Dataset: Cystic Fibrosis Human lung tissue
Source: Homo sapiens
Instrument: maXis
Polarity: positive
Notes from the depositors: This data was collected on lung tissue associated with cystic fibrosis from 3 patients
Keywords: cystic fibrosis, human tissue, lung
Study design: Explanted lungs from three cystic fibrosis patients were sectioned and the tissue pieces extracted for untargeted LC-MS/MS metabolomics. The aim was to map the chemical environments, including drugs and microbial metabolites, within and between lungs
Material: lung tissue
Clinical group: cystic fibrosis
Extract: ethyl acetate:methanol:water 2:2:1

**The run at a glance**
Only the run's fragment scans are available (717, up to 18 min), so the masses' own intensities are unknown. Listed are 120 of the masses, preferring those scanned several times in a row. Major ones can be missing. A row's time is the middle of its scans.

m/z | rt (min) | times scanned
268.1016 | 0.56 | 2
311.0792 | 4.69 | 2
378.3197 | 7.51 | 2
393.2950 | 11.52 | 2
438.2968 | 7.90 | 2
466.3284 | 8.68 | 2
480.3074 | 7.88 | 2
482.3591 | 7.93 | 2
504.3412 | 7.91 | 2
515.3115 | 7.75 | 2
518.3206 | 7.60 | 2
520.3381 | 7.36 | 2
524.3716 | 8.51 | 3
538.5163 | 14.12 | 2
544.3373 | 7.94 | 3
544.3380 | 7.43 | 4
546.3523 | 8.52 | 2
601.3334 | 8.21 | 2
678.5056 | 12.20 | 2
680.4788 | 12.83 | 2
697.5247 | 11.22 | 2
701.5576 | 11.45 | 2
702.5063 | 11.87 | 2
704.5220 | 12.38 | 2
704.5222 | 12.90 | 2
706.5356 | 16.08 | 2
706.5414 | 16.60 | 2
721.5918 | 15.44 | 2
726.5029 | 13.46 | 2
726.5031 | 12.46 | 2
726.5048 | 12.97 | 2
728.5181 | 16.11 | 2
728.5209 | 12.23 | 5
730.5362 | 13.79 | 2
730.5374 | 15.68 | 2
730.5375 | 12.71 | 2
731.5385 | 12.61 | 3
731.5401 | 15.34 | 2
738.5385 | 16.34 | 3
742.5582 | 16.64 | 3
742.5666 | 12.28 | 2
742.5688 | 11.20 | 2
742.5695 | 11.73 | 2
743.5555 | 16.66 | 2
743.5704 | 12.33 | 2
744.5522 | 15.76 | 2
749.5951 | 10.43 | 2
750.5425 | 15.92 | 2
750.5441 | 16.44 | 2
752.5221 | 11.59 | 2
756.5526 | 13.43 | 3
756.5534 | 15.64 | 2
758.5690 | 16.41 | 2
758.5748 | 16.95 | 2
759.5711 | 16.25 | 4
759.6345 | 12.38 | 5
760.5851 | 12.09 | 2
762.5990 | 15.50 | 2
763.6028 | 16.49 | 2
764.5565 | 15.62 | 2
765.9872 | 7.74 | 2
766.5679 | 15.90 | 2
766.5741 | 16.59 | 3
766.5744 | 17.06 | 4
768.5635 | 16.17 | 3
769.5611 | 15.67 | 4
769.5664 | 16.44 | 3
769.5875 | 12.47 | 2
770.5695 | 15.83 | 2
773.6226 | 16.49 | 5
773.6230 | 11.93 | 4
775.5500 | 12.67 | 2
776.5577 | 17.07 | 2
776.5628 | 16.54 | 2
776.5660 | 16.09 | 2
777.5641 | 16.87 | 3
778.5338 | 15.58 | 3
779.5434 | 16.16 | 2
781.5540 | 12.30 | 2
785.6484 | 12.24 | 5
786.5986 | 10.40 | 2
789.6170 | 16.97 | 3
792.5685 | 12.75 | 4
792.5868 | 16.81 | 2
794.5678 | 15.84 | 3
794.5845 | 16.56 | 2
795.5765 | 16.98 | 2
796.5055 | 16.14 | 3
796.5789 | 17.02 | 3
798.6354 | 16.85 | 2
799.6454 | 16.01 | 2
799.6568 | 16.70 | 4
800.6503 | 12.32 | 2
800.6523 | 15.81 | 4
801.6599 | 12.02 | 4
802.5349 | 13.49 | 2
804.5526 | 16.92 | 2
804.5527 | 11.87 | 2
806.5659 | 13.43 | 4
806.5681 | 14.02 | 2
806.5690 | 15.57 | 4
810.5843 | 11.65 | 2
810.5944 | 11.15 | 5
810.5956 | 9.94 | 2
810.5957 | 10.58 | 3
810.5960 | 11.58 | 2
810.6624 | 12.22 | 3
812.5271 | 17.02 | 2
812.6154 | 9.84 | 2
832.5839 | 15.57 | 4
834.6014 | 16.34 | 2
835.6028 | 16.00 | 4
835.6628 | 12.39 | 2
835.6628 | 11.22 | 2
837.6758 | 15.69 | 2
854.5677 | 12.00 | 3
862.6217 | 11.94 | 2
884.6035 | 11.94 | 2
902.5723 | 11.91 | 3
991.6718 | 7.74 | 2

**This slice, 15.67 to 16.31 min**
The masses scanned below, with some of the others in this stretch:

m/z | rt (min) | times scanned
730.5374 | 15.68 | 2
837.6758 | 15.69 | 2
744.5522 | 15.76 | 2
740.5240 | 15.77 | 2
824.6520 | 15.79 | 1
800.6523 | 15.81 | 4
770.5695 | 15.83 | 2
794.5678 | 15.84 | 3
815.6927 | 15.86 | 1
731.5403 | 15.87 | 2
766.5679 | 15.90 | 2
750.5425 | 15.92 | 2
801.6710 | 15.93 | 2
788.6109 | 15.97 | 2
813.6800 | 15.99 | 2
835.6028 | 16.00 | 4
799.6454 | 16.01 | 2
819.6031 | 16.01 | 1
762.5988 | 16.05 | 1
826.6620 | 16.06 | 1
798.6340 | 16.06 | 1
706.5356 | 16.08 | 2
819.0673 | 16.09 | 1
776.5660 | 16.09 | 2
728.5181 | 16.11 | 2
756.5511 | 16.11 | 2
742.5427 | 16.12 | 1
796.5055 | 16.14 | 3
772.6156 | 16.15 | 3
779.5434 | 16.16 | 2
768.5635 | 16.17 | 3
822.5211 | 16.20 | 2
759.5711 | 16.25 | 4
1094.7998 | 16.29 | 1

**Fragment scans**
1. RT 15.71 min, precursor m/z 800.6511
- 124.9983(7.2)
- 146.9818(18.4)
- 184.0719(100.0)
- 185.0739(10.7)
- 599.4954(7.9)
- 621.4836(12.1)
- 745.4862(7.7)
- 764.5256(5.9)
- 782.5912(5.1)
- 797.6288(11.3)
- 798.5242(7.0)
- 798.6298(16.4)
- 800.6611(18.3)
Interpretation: C46H91NO7P+; most likely C46H90NO7P as [M+H]+. No structure assigned.
Peaks: m/z 621.4836 C34H70O7P+

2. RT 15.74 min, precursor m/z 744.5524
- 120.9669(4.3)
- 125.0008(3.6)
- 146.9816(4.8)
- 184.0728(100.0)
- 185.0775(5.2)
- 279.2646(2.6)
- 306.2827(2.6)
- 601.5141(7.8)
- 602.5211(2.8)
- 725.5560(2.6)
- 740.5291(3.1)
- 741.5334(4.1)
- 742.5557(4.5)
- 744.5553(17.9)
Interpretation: C41H79NO8P+; most likely C41H78NO8P as [M+H]+. No structure assigned.
Peaks: m/z 744.5553 precursor; m/z 120.9669 C2H2O4P+

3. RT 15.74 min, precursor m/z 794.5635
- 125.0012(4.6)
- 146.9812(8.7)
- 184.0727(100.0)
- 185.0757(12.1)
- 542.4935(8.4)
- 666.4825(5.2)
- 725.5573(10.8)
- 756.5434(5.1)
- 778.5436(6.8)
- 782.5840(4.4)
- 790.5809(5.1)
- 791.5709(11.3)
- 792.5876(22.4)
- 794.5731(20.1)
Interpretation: C45H81NO8P+; most likely C45H80NO8P as [M+H]+. No structure assigned.
Peaks: m/z 794.5731 precursor; m/z 778.5436 C44H77NO8P+ loss of CH4; m/z 666.4825 C38H69NO6P+; m/z 542.4935 C36H64NO2+

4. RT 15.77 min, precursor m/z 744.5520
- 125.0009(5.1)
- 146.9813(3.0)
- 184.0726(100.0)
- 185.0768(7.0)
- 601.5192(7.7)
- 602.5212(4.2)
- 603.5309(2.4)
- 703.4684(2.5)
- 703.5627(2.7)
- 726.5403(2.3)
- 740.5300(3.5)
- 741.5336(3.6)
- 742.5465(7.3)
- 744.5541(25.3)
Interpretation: C41H79NO8P+; most likely C41H78NO8P as [M+H]+. No structure assigned.
Peaks: m/z 744.5541 precursor; m/z 602.5212 C35H73NO4P+; m/z 601.5192 C39H69O4+

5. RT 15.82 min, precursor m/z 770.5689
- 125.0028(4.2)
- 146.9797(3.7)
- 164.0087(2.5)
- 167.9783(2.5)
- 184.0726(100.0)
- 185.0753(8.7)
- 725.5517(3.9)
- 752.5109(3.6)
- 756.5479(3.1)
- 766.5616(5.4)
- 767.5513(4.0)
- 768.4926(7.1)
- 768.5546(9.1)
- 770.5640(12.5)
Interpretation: C43H81NO8P+; most likely C43H80NO8P as [M+H]+. No structure assigned.

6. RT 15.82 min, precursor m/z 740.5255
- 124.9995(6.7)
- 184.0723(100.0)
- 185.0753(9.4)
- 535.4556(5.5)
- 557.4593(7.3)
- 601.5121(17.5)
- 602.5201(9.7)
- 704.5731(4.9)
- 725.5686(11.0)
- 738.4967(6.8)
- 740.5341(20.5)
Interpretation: Likely the lipid PE 36:4 (C41H74NO8P, [M+H]+).

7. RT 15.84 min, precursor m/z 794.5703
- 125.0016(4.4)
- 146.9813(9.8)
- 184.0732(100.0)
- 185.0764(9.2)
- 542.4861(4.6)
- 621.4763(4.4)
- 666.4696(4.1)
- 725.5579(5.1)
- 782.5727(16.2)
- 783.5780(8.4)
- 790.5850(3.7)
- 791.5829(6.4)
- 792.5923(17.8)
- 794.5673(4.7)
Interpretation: C45H81NO8P+; most likely C45H80NO8P as [M+H]+. No structure assigned. Class: Glycerophospholipids. This scan alone may not settle the call.

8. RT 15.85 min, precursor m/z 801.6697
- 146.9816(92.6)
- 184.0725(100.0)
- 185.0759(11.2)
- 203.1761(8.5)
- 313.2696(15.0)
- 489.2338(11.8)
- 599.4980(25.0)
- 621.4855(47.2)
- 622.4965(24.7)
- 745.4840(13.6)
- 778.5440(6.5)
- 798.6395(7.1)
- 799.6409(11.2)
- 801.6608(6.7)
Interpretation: Best ion formula, uncertain: C46H92N2O6P+. The selected precursor is its M+2 isotope peak.

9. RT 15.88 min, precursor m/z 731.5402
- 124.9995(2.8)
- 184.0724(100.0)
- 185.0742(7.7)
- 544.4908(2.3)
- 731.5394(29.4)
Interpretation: The ion is C40H77NO8P+. Class: Glycerophospholipids. The selected precursor is its M+1 isotope peak.

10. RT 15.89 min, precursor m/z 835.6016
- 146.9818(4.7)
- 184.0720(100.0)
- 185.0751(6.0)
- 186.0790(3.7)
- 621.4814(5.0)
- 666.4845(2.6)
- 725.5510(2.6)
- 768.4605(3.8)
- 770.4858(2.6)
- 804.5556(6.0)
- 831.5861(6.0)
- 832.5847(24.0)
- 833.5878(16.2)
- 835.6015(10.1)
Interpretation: Likely the lipid PC 40:6 (C48H84NO8P, [M+H]+). The selected precursor is its M+1 isotope peak.

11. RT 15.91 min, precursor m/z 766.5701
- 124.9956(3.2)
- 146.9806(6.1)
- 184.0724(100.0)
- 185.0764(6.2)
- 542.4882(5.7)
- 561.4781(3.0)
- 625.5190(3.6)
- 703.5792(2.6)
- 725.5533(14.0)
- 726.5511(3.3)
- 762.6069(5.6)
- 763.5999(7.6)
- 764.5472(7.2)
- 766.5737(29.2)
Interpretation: The ion is C44H81NO7P+. Class: Glycerophospholipids.

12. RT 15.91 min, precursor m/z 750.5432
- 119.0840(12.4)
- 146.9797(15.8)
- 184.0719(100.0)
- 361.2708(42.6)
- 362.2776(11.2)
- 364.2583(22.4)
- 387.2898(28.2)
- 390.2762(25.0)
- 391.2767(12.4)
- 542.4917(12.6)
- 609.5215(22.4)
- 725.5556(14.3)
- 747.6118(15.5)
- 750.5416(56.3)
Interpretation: The ion is C43H77NO7P+. Class: Glycerophospholipids.
Peaks: m/z 750.5416 precursor; m/z 542.4917 C36H64NO2+; m/z 387.2898 C25H39O3+; m/z 364.2583 C18H39NO4P+; m/z 361.2708 C23H37O3+; m/z 119.0840 C9H11+

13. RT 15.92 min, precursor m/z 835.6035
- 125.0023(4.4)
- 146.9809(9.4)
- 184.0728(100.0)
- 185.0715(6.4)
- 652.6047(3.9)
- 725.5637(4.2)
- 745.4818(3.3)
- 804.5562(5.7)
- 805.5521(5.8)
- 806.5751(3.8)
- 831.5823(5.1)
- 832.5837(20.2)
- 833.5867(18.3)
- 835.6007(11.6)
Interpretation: Likely the lipid PC 40:6 (C48H84NO8P, [M+H]+). The selected precursor is its M+1 isotope peak.

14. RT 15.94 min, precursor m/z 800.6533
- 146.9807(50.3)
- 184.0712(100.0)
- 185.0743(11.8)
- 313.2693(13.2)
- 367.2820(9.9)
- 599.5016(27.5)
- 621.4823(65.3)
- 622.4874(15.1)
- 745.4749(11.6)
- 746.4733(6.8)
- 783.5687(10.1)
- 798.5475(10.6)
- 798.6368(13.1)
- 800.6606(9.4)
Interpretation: [M+H]+ of PC O-38:2, C46H90NO7P.
Peaks: m/z 800.6606 precursor; m/z 621.4823 C34H70O7P+; m/z 367.2820 C22H39O4+

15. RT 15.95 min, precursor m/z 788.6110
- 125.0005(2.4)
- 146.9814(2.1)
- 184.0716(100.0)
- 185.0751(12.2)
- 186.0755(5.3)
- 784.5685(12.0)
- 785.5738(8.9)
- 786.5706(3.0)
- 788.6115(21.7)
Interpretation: Likely the lipid PC 36:1 (C44H86NO8P, [M+H]+). This scan alone may not settle the call.

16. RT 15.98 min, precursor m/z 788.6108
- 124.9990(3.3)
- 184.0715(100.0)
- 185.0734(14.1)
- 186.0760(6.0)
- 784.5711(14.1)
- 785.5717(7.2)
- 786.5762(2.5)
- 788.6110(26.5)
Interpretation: [M+H]+ of PC 36:1, C44H86NO8P (rule-based lipid annotation). Sum composition; the individual chains are not resolved.

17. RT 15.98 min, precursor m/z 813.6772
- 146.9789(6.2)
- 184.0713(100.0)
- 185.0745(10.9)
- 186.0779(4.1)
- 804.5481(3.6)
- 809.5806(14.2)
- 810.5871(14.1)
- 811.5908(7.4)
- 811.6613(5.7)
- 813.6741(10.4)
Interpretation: The ion is C47H94N2O6P+.

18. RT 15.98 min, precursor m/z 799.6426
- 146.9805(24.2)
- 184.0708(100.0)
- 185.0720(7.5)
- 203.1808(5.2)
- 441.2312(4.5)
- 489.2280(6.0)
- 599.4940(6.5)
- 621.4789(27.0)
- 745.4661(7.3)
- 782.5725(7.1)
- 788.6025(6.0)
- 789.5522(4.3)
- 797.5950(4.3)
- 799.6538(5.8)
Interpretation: Best ion formula, uncertain: C46H89NO7P+. The selected precursor is its M+1 isotope peak.

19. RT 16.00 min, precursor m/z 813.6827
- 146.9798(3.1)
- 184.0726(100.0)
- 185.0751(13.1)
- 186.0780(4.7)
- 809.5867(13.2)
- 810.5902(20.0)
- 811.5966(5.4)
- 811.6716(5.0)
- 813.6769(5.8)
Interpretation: C47H94N2O6P+; most likely C47H93N2O6P as [M+H]+. No structure assigned. Class: Sphingolipids.

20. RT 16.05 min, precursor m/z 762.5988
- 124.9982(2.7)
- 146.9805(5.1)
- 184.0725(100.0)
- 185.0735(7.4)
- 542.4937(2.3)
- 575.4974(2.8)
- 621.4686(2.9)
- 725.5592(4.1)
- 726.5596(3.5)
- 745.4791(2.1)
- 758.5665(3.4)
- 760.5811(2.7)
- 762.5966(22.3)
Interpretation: [M+H]+ of PC 34:0, C42H84NO8P.

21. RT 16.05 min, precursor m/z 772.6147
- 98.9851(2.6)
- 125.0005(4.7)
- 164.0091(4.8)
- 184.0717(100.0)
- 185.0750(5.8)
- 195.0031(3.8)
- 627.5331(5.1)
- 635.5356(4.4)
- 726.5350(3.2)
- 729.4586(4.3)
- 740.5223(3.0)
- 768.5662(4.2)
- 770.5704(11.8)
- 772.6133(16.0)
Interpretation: Lipid: PC O-36:2 (C44H86NO7P, [M+H]+). Only the total of carbons and double bonds is known.
Peaks: m/z 772.6133 precursor; m/z 627.5331 C41H71O4+; m/z 164.0091 C4H7NO4P+

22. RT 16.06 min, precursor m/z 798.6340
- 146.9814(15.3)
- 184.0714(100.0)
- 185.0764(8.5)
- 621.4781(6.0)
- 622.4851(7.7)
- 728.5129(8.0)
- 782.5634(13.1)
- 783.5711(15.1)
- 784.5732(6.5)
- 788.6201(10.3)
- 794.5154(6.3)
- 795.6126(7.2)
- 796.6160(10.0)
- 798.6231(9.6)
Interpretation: C46H89NO7P+; most likely C46H88NO7P as [M+H]+. No structure assigned. Class: Glycerophospholipids.

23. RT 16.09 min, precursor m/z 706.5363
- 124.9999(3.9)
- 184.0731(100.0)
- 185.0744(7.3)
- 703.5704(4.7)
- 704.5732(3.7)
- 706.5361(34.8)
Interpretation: Fragments are those of a phosphatidylcholine. Mass fits PC 30:0, C38H76NO8P, as [M+H]+. Only the total of carbons and double bonds is known.

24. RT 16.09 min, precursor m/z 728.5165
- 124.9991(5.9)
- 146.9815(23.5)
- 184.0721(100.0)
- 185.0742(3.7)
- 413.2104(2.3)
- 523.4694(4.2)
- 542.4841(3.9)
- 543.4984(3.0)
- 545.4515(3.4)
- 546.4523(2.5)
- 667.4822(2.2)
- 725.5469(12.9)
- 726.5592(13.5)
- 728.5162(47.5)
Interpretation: Appears at about the same time as scan 23, and together they fit one molecule, C38H76NO8P, as [M+H]+ there and [M+Na]+ here. So this ion is probably C38H76NNaO8P+.

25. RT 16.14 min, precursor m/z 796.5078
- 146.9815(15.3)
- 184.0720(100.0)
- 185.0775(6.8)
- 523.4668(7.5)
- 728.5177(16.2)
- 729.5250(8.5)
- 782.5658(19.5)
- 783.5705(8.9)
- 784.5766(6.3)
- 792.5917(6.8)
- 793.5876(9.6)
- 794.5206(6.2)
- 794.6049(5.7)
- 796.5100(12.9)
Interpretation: Best ion formula, uncertain: C41H76NNaO10P+. This ion alone may not settle the call.

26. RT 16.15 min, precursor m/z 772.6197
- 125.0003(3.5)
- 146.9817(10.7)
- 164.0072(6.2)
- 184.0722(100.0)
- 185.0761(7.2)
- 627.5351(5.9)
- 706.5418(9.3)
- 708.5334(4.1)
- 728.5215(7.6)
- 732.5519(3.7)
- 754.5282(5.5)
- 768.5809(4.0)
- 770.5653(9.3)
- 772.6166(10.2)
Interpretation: C44H87NO7P+; most likely C44H86NO7P as [M+H]+. No structure assigned. Class: Glycerophospholipids.
Peaks: m/z 772.6166 precursor; m/z 627.5351 C41H71O4+

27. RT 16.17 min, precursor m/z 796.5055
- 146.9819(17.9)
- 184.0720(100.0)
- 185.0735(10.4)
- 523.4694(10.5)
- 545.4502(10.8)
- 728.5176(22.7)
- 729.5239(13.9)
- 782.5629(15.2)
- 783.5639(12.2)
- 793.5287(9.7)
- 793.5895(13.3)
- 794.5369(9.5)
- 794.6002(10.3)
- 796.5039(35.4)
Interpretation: Best ion formula, uncertain: C41H76NNaO10P+. This ion alone may not settle the call.

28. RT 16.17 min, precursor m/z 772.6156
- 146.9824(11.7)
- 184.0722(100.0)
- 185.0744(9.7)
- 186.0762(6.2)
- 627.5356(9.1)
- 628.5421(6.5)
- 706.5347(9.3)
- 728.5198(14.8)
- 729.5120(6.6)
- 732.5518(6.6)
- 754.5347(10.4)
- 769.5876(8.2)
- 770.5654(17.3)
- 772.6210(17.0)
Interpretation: Likely the lipid PC O-36:2 (C44H86NO7P, [M+H]+).
Peaks: m/z 772.6210 precursor; m/z 628.5421 C37H75NO4P+; m/z 627.5356 C41H71O4+

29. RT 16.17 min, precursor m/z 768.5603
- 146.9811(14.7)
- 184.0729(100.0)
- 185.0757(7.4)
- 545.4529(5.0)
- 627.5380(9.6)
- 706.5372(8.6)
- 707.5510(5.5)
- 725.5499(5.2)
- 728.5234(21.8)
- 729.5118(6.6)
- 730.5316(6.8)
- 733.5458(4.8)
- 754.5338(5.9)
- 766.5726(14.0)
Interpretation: Best ion formula, uncertain: C40H81NO10P+. The selected precursor is its M+2 isotope peak.

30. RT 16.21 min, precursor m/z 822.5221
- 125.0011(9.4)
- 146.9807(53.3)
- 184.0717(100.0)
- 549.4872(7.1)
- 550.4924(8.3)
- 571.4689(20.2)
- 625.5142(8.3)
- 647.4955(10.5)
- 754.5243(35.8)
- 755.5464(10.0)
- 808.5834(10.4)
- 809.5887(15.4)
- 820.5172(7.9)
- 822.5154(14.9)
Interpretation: C45H77NO10P+; most likely C45H76NO10P as [M+H]+. No structure assigned. Class: Glycerophospholipids. This scan alone may not settle the call.
Peaks: m/z 571.4689 C37H63O4+; m/z 549.4872 C35H65O4+

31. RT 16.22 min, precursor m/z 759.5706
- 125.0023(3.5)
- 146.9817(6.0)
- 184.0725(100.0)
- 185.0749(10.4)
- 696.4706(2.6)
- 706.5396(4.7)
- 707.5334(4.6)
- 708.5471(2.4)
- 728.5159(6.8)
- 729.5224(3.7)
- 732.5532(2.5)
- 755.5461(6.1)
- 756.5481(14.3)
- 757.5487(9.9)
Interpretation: Likely the lipid PC 34:2 (C42H80NO8P, [M+H]+). The selected precursor is its M+1 isotope peak.

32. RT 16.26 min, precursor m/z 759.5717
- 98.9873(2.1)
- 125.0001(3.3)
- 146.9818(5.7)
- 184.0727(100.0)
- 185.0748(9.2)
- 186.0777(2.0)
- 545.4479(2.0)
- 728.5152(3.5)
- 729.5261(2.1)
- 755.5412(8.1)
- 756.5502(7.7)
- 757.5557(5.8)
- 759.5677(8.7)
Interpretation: Likely the lipid PC 34:2 (C42H80NO8P, [M+H]+). The selected precursor is its M+1 isotope peak.

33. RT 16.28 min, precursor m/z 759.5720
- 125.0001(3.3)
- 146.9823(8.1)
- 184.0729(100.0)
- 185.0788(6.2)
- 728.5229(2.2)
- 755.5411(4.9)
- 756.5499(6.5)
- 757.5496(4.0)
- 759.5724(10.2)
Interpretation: Likely the lipid PC 34:2 (C42H80NO8P, [M+H]+). The selected precursor is its M+1 isotope peak.

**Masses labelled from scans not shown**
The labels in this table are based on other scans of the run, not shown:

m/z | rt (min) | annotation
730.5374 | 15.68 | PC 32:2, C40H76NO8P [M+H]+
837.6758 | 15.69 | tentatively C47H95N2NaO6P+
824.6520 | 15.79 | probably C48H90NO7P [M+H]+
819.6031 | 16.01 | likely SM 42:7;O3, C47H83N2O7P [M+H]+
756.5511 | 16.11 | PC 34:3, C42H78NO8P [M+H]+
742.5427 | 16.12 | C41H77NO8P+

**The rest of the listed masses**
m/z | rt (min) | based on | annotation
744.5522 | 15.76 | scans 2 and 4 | probably C41H78NO8P [M+H]+
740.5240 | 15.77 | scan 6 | likely PE 36:4, C41H74NO8P [M+H]+
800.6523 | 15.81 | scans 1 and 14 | PC O-38:2, C46H90NO7P [M+H]+
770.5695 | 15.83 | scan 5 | probably C43H80NO8P [M+H]+
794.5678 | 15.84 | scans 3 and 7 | probably C45H80NO8P [M+H]+
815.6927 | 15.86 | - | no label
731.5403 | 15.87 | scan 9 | perhaps an isotope peak of C40H77NO8P+
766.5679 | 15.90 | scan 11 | C44H81NO7P+
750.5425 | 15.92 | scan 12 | C43H77NO7P+
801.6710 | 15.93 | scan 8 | perhaps an isotope peak of C46H92N2O6P+
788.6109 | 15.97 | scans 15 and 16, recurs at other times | likely PC 36:1, C44H86NO8P [M+H]+ (perhaps background, or a peak's tail)
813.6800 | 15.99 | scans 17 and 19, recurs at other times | probably C47H93N2O6P [M+H]+ (perhaps background, or a peak's tail)
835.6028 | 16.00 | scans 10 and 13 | perhaps an isotope peak of C48H85NO8P+
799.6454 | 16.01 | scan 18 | perhaps an isotope peak of C46H89NO7P+
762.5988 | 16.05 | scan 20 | PC 34:0, C42H84NO8P [M+H]+
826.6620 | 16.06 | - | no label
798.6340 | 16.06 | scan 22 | probably C46H88NO7P [M+H]+
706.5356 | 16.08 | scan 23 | PC 30:0, C38H76NO8P [M+H]+
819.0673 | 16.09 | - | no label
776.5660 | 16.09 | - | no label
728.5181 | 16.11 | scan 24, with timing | probably [M+Na]+ of the molecule that gives 706.5356 (PC 30:0)
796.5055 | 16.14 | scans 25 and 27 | tentatively C41H76NNaO10P+
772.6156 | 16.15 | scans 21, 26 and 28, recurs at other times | PC O-36:2, C44H86NO7P [M+H]+ (perhaps background, or a peak's tail)
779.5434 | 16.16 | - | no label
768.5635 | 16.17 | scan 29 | perhaps an isotope peak of C40H81NO10P+
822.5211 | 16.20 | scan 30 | probably C45H76NO10P [M+H]+
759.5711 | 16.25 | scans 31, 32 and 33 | perhaps an isotope peak of C42H81NO8P+
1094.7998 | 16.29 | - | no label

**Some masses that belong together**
- At 16.08 min, 2 masses probably come from one molecule, PC 30:0 (C38H76NO8P): 706.5356 [M+H]+ and 728.5181 [M+Na]+.